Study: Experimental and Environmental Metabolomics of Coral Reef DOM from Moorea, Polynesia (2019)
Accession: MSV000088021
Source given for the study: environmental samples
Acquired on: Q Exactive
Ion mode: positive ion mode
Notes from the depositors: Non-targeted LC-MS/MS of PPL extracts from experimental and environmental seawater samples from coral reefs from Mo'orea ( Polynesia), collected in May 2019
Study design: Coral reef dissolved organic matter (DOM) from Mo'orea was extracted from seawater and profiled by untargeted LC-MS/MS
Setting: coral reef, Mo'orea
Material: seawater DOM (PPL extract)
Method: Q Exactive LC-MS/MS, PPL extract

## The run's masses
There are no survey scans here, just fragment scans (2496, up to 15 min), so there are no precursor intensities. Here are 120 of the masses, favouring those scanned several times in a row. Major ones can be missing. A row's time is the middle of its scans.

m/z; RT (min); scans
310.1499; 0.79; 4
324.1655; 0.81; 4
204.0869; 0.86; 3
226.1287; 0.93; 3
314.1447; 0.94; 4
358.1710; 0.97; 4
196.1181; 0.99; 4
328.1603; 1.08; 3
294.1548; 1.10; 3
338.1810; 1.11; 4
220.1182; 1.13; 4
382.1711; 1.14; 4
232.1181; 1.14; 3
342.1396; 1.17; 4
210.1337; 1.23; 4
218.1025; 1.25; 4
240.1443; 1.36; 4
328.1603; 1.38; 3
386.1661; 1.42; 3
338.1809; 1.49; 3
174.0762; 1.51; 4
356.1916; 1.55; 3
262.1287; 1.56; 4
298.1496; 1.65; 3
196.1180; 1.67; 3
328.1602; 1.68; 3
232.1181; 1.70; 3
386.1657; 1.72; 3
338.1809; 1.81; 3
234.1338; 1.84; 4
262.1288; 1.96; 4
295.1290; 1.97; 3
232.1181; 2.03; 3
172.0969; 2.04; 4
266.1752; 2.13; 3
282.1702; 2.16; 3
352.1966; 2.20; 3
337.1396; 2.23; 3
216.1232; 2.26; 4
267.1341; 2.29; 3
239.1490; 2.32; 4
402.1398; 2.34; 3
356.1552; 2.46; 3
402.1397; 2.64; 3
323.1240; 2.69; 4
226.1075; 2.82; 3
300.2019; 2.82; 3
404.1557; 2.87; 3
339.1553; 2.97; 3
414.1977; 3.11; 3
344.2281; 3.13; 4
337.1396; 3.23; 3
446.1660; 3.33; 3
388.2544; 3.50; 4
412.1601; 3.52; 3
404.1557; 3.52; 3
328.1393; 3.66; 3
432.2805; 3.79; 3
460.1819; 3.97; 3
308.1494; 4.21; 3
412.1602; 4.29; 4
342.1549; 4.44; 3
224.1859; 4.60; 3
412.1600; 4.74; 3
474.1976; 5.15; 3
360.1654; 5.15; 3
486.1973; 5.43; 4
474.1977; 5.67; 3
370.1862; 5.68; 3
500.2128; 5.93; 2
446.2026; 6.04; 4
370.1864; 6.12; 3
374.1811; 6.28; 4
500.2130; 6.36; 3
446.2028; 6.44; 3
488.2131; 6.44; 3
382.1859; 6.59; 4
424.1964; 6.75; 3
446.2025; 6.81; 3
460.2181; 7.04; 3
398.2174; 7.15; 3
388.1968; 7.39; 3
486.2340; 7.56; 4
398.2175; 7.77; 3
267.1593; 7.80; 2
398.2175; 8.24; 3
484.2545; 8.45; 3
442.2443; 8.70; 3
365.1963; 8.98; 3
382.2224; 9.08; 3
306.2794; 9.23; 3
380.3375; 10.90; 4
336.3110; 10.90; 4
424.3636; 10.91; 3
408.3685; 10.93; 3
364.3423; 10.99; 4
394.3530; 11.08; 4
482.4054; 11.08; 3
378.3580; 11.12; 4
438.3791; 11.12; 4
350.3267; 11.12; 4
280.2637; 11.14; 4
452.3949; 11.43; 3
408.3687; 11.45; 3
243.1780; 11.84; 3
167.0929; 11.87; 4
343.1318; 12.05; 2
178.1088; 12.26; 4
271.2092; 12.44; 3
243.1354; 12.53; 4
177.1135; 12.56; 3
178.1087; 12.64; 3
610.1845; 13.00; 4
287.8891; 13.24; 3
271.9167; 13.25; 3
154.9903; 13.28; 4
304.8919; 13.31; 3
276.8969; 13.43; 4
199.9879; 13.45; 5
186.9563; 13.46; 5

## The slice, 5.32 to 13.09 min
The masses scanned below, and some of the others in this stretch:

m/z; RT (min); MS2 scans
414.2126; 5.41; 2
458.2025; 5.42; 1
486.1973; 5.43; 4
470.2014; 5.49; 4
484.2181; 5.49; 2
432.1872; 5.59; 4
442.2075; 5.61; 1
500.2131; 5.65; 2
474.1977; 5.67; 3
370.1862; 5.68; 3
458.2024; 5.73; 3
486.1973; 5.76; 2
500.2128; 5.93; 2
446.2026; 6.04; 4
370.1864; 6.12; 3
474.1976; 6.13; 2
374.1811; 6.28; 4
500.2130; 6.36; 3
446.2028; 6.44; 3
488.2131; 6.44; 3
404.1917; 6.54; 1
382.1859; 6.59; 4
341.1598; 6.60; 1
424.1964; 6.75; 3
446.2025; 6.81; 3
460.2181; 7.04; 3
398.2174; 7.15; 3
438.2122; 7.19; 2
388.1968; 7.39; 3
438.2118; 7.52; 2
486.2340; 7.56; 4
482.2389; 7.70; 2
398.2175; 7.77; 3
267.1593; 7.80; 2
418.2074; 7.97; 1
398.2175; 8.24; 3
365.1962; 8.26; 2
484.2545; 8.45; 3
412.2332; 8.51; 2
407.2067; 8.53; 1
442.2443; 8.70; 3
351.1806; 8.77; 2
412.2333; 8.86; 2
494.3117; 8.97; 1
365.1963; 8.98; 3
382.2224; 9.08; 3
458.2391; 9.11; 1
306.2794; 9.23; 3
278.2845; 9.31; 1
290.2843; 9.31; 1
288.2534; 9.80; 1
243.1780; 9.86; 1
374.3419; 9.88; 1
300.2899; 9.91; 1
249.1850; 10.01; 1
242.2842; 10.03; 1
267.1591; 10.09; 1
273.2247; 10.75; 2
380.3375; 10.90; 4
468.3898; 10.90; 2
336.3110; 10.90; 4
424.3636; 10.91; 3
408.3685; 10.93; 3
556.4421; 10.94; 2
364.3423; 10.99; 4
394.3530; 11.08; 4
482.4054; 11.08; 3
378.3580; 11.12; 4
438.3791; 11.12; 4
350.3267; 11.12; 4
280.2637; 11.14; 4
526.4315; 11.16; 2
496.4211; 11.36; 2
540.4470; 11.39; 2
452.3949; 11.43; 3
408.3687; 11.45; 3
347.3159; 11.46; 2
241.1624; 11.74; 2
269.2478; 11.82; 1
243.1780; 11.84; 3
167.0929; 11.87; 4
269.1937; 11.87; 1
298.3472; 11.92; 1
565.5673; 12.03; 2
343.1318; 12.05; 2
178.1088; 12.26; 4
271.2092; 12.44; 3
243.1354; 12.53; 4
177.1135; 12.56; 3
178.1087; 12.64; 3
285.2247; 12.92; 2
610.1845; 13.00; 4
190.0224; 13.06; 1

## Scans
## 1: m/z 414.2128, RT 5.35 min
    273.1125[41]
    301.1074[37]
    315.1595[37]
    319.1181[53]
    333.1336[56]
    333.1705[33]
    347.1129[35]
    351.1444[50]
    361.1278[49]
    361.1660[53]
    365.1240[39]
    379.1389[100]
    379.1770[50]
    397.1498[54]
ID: C20H32NO8+; most likely C20H28O8 as [M+NH4]+. No structure assigned. Estimated probability 0.96.
Peaks: 301.1074 C17H17O5+ | 315.1595 C19H23O4+ | 319.1181 C17H19O6+ | 333.1336 C18H21O6+ | 333.1705 C19H25O5+ | 351.1444 C18H23O7+ | 361.1660 C20H25O6+ (2 H2O + NH3 lost)

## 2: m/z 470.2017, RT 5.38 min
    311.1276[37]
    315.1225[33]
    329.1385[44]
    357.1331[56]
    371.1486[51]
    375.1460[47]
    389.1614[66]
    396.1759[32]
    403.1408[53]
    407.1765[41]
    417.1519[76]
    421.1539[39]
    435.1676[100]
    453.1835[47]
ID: C22H32NO10+; most likely C22H28O10 as [M+NH4]+. No structure assigned.

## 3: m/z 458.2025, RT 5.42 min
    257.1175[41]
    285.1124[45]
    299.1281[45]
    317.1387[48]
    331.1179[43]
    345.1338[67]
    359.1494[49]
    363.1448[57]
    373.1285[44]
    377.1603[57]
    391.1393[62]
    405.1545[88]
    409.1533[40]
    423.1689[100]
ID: C21H32NO10+; most likely C21H28O10 as [M+NH4]+. No structure assigned. Estimated probability 0.95.
Peaks: 299.1281 C18H19O4+ | 317.1387 C18H21O5+ | 331.1179 C18H19O6+ | 345.1338 C19H21O6+ | 359.1494 C20H23O6+ | 363.1448 C19H23O7+ | 373.1285 C20H21O7+ | 377.1603 C20H25O7+ | 391.1393 C20H23O8+ | 405.1545 C21H25O8+ (2 H2O + NH3 lost)

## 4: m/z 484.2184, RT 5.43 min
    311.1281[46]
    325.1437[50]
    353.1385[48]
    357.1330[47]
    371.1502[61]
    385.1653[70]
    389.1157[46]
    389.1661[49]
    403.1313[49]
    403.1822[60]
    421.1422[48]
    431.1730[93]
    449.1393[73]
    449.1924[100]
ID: Ion formula C23H34NO10+; adduct and structure open.

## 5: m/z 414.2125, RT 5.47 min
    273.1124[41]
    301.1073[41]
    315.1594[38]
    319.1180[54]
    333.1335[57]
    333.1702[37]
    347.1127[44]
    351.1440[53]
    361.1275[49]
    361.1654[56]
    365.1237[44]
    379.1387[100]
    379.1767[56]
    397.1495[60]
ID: C20H32NO8+; most likely C20H28O8 as [M+NH4]+. No structure assigned. Estimated probability 0.94.
Peaks: 301.1073 C17H17O5+ | 315.1594 C19H23O4+ | 319.1180 C17H19O6+ | 333.1335 C18H21O6+ | 333.1702 C19H25O5+ | 351.1440 C18H23O7+ | 361.1654 C20H25O6+ (2 H2O + NH3 lost) | 379.1767 C20H27O7+ (H2O + NH3 lost)

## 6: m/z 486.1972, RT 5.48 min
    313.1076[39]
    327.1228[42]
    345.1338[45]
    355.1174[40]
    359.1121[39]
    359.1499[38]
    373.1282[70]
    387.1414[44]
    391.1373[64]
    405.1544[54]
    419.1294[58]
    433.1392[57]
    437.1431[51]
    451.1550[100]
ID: Ion formula C22H32NO11+; adduct and structure open. Estimated probability 0.99.
Peaks: 327.1228 C19H19O5+ | 345.1338 C19H21O6+ | 355.1174 C20H19O6+ | 359.1121 C19H19O7+ | 359.1499 C20H23O6+ | 373.1282 C20H21O7+ | 405.1544 C21H25O8+

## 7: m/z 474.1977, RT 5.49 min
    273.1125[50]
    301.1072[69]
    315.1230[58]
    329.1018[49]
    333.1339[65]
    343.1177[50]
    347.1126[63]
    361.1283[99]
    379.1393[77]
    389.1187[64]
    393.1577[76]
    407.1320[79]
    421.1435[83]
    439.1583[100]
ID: Ion formula C21H32NO11+; adduct and structure open. Estimated probability 0.97.
Peaks: 315.1230 C18H19O5+ | 329.1018 C18H17O6+ | 333.1339 C18H21O6+ | 343.1177 C19H19O6+ | 347.1126 C18H19O7+ | 361.1283 C19H21O7+ | 379.1393 C19H23O8+

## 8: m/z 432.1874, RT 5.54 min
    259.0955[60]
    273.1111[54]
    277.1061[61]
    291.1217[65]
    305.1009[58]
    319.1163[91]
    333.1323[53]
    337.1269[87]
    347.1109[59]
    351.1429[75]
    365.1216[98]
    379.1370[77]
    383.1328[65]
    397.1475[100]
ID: Ion formula probably C19H30NO10+. This ion alone may not settle the call.

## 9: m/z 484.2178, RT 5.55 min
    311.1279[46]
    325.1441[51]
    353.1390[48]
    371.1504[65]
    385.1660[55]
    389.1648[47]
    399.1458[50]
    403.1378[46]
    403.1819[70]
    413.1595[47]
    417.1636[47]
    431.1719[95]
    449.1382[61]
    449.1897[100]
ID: Ion formula C23H34NO10+; adduct and structure open.

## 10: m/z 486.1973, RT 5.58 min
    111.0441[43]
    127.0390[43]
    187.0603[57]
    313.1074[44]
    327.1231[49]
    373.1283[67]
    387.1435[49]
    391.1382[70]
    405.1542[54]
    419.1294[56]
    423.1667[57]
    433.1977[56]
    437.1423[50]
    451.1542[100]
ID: Ion formula C22H32NO11+; adduct and structure open. Estimated probability 0.98.
Peaks: 111.0441 C6H7O2+ | 127.0390 C6H7O3+ | 187.0603 C8H11O5+ | 327.1231 C19H19O5+ | 373.1283 C20H21O7+ | 387.1435 C21H23O7+ | 391.1382 C20H23O8+ | 405.1542 C21H25O8+ | 423.1667 C21H27O9+ (CH5NO2 lost)

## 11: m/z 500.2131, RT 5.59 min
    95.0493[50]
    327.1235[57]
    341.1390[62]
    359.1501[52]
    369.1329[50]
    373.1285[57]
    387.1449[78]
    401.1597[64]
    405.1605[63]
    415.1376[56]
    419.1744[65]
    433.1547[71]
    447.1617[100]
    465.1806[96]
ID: Ion formula C23H34NO11+; adduct and structure open.

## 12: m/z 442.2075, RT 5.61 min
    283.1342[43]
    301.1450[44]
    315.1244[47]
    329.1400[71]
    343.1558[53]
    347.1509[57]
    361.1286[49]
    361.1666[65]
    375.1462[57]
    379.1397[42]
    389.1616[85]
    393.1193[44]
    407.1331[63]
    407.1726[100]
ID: C21H32NO9+; most likely C21H28O9 as [M+NH4]+. No structure assigned.

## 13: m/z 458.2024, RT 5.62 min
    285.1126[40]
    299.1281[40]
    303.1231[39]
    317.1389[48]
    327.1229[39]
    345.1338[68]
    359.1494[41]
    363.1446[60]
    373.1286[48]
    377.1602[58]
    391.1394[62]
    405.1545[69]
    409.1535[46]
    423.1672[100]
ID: C21H32NO10+; most likely C21H28O10 as [M+NH4]+. No structure assigned. Estimated probability 0.97.
Peaks: 299.1281 C18H19O4+ | 317.1389 C18H21O5+ | 327.1229 C19H19O5+ | 345.1338 C19H21O6+ | 359.1494 C20H23O6+ | 363.1446 C19H23O7+ | 373.1286 C20H21O7+ | 377.1602 C20H25O7+ | 391.1394 C20H23O8+ | 405.1545 C21H25O8+ (2 H2O + NH3 lost)

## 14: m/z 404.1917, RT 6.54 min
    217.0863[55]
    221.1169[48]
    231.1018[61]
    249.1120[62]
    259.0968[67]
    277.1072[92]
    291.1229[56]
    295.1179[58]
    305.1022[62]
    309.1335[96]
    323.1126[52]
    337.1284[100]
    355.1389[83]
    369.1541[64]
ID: C18H30NO9+; most likely C18H26O9 as [M+NH4]+. No structure assigned. Estimated probability 0.98.
Peaks: 217.0863 C13H13O3+ | 221.1169 C13H17O3+ (C5H13NO6 lost) | 259.0968 C15H15O4+ | 277.1072 C15H17O5+ | 291.1229 C16H19O5+ | 295.1179 C15H19O6+ | 305.1022 C16H17O6+ | 309.1335 C16H21O6+ | 323.1126 C16H19O7+ | 337.1284 C17H21O7+ | 355.1389 C17H23O8+ | 369.1541 C18H25O8+ (H2O + NH3 lost)

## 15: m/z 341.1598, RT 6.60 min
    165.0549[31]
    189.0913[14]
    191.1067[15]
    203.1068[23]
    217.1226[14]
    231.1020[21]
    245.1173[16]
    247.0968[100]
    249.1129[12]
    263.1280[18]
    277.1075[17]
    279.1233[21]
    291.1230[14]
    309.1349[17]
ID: Ion formula C17H25O7+; adduct and structure open. Estimated probability 1.00.
Peaks: 165.0549 C9H9O3+ (C8H16O4 lost) | 189.0913 C12H13O2+ (C5H12O5 lost) | 191.1067 C12H15O2+ (C5H10O5 lost) | 203.1068 C13H15O2+ (C4H10O5 lost) | 217.1226 C14H17O2+ (C3H8O5 lost) | 231.1020 C14H15O3+ | 245.1173 C15H17O3+ | 247.0968 C14H15O4+ | 249.1129 C14H17O4+ (C3H8O3 lost) | 263.1280 C15H19O4+ (C2H6O3 lost) | 277.1075 C15H17O5+ | 279.1233 C15H19O5+ (C2H6O2 lost) | 291.1230 C16H19O5+

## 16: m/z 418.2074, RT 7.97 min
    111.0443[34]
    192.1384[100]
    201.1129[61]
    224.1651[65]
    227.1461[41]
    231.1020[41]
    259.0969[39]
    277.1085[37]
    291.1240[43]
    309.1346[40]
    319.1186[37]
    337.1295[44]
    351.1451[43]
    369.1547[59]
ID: Ion formula C19H32NO9+; adduct and structure open. Estimated probability 0.99.
Peaks: 111.0443 C6H7O2+ | 192.1384 C12H18NO+ | 201.1129 C10H17O4+ | 224.1651 C13H22NO2+ (C6H10O7 lost) | 291.1240 C16H19O5+ | 309.1346 C16H21O6+ | 319.1186 C17H19O6+ | 337.1295 C17H21O7+ | 351.1451 C18H23O7+ | 369.1547 C18H25O8+

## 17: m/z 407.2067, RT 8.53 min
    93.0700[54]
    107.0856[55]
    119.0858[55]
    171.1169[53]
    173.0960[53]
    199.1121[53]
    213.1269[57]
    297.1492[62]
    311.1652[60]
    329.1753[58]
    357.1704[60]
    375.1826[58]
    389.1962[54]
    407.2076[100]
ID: C22H31O7+; most likely C22H30O7 as [M+H]+. No structure assigned. Estimated probability 0.75.
Peaks: 93.0700 C7H9+ | 107.0856 C8H11+ | 119.0858 C9H11+ | 171.1169 C13H15+ | 173.0960 C12H13O+ | 199.1121 C14H15O+ | 213.1269 C15H17O+ (C7H14O6 lost) | 297.1492 C19H21O3+ | 311.1652 C20H23O3+ | 329.1753 C20H25O4+ (C2H6O3 lost) | 357.1704 C21H25O5+ | 389.1962 C22H29O6+ (H2O lost) | 407.2076 precursor

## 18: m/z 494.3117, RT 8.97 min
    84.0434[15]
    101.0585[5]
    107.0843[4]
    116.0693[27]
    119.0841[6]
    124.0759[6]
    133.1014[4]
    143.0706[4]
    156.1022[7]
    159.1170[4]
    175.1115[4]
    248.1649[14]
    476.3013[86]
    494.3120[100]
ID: C27H44NO7+; most likely C27H43NO7 as [M+H]+. No structure assigned. Estimated probability 0.81.
Peaks: 124.0759 C7H10NO+ | 133.1014 C10H13+ | 143.0706 C7H11O3+ | 156.1022 C8H14NO2+ | 159.1170 C12H15+ | 175.1115 C12H15O+ | 248.1649 C15H22NO2+ | 476.3013 C27H42NO6+ (H2O lost) | 494.3120 precursor

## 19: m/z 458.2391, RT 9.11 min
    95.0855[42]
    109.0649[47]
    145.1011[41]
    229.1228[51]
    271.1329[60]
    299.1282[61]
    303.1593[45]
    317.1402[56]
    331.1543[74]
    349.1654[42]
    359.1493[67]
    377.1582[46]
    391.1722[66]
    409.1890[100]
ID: Ion formula C22H36NO9+; adduct and structure open. Estimated probability 0.98.
Peaks: 95.0855 C7H11+ | 109.0649 C7H9O+ | 145.1011 C11H13+ | 229.1228 C15H17O2+ | 331.1543 C19H23O5+ | 349.1654 C19H25O6+ | 359.1493 C20H23O6+

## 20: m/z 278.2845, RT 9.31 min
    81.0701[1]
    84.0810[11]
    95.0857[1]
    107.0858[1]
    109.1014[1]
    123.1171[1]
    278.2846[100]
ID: Ion formula C19H36N+; adduct and structure open. Estimated probability 1.00.
Peaks: 81.0701 C6H9+ (C13H27N lost) | 84.0810 C5H10N+ (C14H26 lost) | 95.0857 C7H11+ (C12H25N lost) | 107.0858 C8H11+ (C11H25N lost) | 109.1014 C8H13+ (C11H23N lost) | 123.1171 C9H15+ (C10H21N lost) | 278.2846 precursor

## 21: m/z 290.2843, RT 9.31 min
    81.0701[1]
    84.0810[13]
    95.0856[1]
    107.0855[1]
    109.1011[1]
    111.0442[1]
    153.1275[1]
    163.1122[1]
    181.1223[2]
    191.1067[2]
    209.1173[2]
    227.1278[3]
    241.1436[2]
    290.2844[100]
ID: Ion formula C20H36N+; adduct and structure open. Estimated probability 0.93.
Peaks: 81.0701 C6H9+ | 84.0810 C5H10N+ | 95.0856 C7H11+ (C13H25N lost) | 107.0855 C8H11+ (C12H25N lost) | 109.1011 C8H13+ (C12H23N lost) | 290.2844 precursor

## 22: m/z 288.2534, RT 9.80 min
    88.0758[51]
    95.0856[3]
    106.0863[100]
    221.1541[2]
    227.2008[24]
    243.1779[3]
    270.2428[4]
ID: Lauryl diethanolamide, CCCCCCCCCCCC(=O)N(CCO)CCO or a close isomer (C16H33NO3, [M+H]+). Estimated probability 0.99.
Peaks: 88.0758 C4H10NO+ | 106.0863 C4H12NO2+ (C12H22O lost) | 227.2008 C14H27O2+ (C2H7NO lost)
Possible structures for C16H33NO3 [M+H]+ (probability): Lauryl diethanolamide, CCCCCCCCCCCC(=O)N(CCO)CCO, p=0.10 | other, p=0.90

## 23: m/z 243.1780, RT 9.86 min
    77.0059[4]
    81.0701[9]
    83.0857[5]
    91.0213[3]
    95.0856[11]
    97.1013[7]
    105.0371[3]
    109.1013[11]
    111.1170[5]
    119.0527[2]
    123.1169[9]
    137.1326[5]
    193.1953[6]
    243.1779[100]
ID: Ion formula C14H27OS+; adduct and structure open. Estimated probability 0.90.
Peaks: 77.0059 C2H5OS+ (C12H22 lost) | 81.0701 C6H9+ (C8H18OS lost) | 83.0857 C6H11+ (C8H16OS lost) | 91.0213 C3H7OS+ (C11H20 lost) | 95.0856 C7H11+ (C7H16OS lost) | 97.1013 C7H13+ (C7H14OS lost) | 105.0371 C4H9OS+ (C10H18 lost) | 109.1013 C8H13+ (C6H14OS lost) | 111.1170 C8H15+ (C6H12OS lost) | 119.0527 C5H11OS+ (C9H16 lost) | 123.1169 C9H15+ (C5H12OS lost) | 137.1326 C10H17+ (C4H10OS lost) | 193.1953 C14H25+ (H2OS lost) | 243.1779 precursor

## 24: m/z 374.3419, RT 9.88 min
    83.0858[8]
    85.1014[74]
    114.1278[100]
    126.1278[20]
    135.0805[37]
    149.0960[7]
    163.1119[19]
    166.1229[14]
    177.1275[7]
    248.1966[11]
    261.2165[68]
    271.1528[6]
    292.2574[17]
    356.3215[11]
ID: C25H44NO+; most likely C25H43NO as [M+H]+. No structure assigned. Estimated probability 0.92. Likely class: Benzene and substituted derivatives.
Peaks: 83.0858 C6H11+ | 85.1014 C6H13+ | 114.1278 C7H16N+ | 126.1278 C8H16N+ | 135.0805 C9H11O+ | 149.0960 C10H13O+ | 163.1119 C11H15O+ | 166.1229 C10H16NO+ | 177.1275 C12H17O+ (C13H27N lost)

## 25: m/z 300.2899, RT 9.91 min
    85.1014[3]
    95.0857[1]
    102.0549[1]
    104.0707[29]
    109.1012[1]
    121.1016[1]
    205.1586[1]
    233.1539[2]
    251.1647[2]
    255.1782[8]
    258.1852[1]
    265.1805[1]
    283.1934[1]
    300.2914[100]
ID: Ion formula C18H38NO2+; adduct and structure open. Estimated probability 0.99.
Peaks: 85.1014 C6H13+ | 104.0707 C4H10NO2+ (C14H28 lost) | 300.2914 precursor

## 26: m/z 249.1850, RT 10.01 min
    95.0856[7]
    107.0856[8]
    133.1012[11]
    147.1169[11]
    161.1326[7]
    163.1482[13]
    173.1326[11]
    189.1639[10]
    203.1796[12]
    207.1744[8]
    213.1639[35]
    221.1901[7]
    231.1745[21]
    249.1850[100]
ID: Ion formula C16H25O2+; adduct and structure open. Estimated probability 1.00.
Peaks: 95.0856 C7H11+ (C9H14O2 lost) | 107.0856 C8H11+ (C8H14O2 lost) | 133.1012 C10H13+ (C6H12O2 lost) | 147.1169 C11H15+ (C5H10O2 lost) | 161.1326 C12H17+ (C4H8O2 lost) | 163.1482 C12H19+ (C4H6O2 lost) | 173.1326 C13H17+ (C3H8O2 lost) | 189.1639 C14H21+ (C2H4O2 lost) | 203.1796 C15H23+ (CH2O2 lost) | 207.1744 C14H23O+ (C2H2O lost) | 213.1639 C16H21+ (2 H2O lost) | 221.1901 C15H25O+ (CO lost) | 231.1745 C16H23O+ (H2O lost) | 249.1850 precursor

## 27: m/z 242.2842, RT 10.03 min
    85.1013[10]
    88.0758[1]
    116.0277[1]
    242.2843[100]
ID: Ion formula C16H36N+; adduct and structure open. Estimated probability 1.00.
Peaks: 85.1013 C6H13+ (C10H23N lost) | 242.2843 precursor

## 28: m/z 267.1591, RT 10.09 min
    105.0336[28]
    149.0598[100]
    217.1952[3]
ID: Ion formula C15H23O4+; adduct and structure open. Estimated probability 1.00. Likely class: Benzene and substituted derivatives.
Peaks: 105.0336 C7H5O+ (C8H18O3 lost) | 149.0598 C9H9O2+ (C6H14O2 lost)

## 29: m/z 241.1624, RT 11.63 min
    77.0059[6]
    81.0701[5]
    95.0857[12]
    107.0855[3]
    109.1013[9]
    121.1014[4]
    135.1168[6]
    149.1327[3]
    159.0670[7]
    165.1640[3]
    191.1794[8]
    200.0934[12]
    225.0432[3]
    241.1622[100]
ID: C14H25OS+; most likely C14H24OS as [M+H]+. No structure assigned. This scan alone may not settle the call. Estimated probability 0.82.
Peaks: 77.0059 C2H5OS+ (C12H20 lost) | 81.0701 C6H9+ (C8H16OS lost) | 95.0857 C7H11+ (C7H14OS lost) | 107.0855 C8H11+ (C6H14OS lost) | 109.1013 C8H13+ (C6H12OS lost) | 121.1014 C9H13+ (C5H12OS lost) | 135.1168 C10H15+ (C4H10OS lost) | 149.1327 C11H17+ (C3H8OS lost) | 165.1640 C12H21+ (C2H4OS lost) | 191.1794 C14H23+ (H2OS lost) | 241.1622 precursor

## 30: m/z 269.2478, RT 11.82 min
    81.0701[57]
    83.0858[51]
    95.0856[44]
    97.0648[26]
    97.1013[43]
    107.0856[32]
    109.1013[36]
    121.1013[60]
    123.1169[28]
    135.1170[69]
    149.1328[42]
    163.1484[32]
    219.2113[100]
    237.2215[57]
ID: Ion formula C17H33O2+; adduct and structure open. Estimated probability 1.00. Likely class: Fatty Acyls.
Peaks: 81.0701 C6H9+ (C11H24O2 lost) | 83.0858 C6H11+ (C11H22O2 lost) | 95.0856 C7H11+ (C10H22O2 lost) | 97.0648 C6H9O+ (C11H24O lost) | 97.1013 C7H13+ (C10H20O2 lost) | 107.0856 C8H11+ | 109.1013 C8H13+ (C9H20O2 lost) | 121.1013 C9H13+ | 123.1169 C9H15+ (C8H18O2 lost) | 135.1170 C10H15+ | 219.2113 C16H27+ | 237.2215 C16H29O+ (CH4O lost)
Possible structures for C17H34O3 [M+H-H2O]+ (probability): methyl 7-hydroxyhexadecanoate, CCCCCCCCCC(O)CCCCCC(=O)OC, p=0.07 | methyl 10-hydroxyhexadecanoate, CCCCCCC(O)CCCCCCCCC(=O)OC, p=0.07 | methyl 8-hydroxyhexadecanoate, CCCCCCCCC(O)CCCCCCC(=O)OC, p=0.06 | methyl 6-hydroxyhexadecanoate, CCCCCCCCCCC(O)CCCCC(=O)OC, p=0.05 | methyl 9-hydroxyhexadecanoate, CCCCCCCC(O)CCCCCCCC(=O)OC, p=0.03 | other, p=0.72

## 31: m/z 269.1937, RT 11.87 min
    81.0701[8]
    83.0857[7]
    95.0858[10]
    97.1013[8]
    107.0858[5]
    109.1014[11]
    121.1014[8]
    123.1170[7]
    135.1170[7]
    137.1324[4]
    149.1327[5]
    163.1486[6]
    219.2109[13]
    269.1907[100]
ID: Candidate ion formulas, none certain: C16H29OS+ 0.56. Under C16H29OS+: peaks explained: 219.2109 C16H27+, 163.1486 C12H19+, 149.1327 C11H17+, 137.1324 C10H17+, 135.1170 C10H15+, 123.1170 C9H15+, 121.1014 C9H13+, 109.1014 C8H13+, 107.0858 C8H11+, 97.1013 C7H13+, 95.0858 C7H11+, 83.0857 C6H11+, 81.0701 C6H9+. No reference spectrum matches.

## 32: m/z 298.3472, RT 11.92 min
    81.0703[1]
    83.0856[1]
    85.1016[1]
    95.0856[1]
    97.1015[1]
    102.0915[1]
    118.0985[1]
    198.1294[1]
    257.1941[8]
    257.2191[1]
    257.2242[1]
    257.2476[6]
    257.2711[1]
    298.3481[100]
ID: Fragments with one fitting formula: 97.1015 C7H13+, 95.0856 C7H11+, 85.1016 C6H13+, 83.0856 C6H11+, 81.0703 C6H9+. Formula: undetermined. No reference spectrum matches.

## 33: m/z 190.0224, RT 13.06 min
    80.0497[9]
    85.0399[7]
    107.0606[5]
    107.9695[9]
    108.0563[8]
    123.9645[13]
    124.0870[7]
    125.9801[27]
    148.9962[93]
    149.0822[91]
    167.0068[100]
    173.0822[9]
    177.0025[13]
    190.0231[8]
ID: Formula: undetermined. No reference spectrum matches.

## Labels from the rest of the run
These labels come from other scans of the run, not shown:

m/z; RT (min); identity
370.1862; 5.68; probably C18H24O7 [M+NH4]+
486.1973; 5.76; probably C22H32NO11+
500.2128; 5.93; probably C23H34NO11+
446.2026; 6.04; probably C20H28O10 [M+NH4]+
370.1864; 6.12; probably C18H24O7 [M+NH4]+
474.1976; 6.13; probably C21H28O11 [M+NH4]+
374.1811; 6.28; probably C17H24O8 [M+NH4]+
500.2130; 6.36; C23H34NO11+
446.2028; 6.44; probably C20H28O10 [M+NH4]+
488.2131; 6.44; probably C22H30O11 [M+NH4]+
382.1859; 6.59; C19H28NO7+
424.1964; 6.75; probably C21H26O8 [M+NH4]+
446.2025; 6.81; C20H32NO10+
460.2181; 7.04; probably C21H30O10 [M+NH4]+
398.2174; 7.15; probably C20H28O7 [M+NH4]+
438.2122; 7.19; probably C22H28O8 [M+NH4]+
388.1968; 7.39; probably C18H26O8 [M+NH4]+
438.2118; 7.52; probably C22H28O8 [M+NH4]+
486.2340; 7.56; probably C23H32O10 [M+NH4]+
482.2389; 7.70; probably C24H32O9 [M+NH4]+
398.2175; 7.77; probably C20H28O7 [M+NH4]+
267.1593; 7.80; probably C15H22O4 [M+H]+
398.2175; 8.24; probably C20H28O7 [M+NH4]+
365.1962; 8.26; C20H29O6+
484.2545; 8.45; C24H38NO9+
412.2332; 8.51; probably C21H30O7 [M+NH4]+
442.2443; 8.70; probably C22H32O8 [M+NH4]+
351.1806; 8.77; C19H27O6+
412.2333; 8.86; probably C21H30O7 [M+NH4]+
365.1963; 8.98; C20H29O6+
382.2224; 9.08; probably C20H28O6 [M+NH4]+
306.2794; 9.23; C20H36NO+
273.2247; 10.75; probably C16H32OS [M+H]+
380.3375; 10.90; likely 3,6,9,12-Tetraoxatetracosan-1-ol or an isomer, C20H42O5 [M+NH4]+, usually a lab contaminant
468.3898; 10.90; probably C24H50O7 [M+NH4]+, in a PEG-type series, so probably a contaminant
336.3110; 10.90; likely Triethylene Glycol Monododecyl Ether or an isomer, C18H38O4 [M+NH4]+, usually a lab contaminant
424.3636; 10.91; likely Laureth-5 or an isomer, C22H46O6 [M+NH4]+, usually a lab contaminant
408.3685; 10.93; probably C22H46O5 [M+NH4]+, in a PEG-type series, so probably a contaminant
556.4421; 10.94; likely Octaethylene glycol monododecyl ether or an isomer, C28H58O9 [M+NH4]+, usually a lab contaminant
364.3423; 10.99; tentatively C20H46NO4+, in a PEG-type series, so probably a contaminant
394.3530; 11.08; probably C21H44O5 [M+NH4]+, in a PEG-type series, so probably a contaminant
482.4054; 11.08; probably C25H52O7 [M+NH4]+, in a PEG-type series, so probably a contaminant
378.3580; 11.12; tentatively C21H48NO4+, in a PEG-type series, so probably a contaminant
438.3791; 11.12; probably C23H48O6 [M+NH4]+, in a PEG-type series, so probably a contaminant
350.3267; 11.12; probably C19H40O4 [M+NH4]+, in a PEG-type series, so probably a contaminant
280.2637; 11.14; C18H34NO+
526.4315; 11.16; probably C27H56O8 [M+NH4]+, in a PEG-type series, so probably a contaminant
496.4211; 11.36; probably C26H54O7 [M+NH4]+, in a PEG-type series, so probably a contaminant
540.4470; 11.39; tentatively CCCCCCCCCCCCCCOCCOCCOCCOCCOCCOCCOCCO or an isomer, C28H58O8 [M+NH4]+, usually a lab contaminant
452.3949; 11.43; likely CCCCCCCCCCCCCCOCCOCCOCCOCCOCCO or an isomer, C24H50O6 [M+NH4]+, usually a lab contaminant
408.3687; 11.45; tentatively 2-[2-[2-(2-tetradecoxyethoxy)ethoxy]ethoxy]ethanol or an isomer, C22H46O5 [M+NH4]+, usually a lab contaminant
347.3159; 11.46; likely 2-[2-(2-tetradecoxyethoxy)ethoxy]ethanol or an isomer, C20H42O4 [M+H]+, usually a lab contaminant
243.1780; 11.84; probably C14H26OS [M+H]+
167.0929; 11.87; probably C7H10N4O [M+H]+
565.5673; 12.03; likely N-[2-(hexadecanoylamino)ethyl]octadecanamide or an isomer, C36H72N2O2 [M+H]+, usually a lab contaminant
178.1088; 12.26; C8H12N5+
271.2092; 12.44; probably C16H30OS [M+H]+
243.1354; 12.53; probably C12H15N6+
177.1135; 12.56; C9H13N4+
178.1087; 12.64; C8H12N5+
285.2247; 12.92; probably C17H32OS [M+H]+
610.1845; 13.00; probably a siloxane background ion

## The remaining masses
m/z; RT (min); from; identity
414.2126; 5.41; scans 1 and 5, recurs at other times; probably C20H28O8 [M+NH4]+ (perhaps background, or a peak's tail)
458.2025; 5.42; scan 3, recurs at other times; probably C21H28O10 [M+NH4]+ (perhaps background, or a peak's tail)
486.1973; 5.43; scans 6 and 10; C22H32NO11+
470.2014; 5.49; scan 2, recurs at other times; probably C22H28O10 [M+NH4]+ (perhaps background, or a peak's tail)
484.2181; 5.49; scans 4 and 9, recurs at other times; probably C23H34NO10+ (perhaps background, or a peak's tail)
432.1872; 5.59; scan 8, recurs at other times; tentatively C19H30NO10+ (perhaps background, or a peak's tail)
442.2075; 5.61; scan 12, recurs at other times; probably C21H28O9 [M+NH4]+ (perhaps background, or a peak's tail)
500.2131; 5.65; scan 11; probably C23H34NO11+
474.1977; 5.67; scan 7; C21H32NO11+
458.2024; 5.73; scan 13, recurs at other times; probably C21H28O10 [M+NH4]+ (perhaps background, or a peak's tail)
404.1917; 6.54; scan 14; probably C18H26O9 [M+NH4]+
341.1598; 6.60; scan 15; C17H25O7+
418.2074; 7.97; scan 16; C19H32NO9+
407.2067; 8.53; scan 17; probably C22H30O7 [M+H]+
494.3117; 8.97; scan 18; probably C27H43NO7 [M+H]+
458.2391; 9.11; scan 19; C22H36NO9+
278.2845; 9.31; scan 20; C19H36N+
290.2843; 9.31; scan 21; C20H36N+
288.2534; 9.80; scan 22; Lauryl diethanolamide or an isomer, C16H33NO3 [M+H]+, usually a lab contaminant
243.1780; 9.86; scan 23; C14H27OS+
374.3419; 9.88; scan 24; probably C25H43NO [M+H]+
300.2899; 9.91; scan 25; C18H38NO2+
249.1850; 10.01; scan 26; C16H25O2+
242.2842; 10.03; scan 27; C16H36N+
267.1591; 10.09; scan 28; C15H23O4+
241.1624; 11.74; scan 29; probably C14H24OS [M+H]+
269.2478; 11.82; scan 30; C17H33O2+
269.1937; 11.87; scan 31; unassigned
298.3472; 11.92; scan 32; unassigned
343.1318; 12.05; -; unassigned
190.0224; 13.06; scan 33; unassigned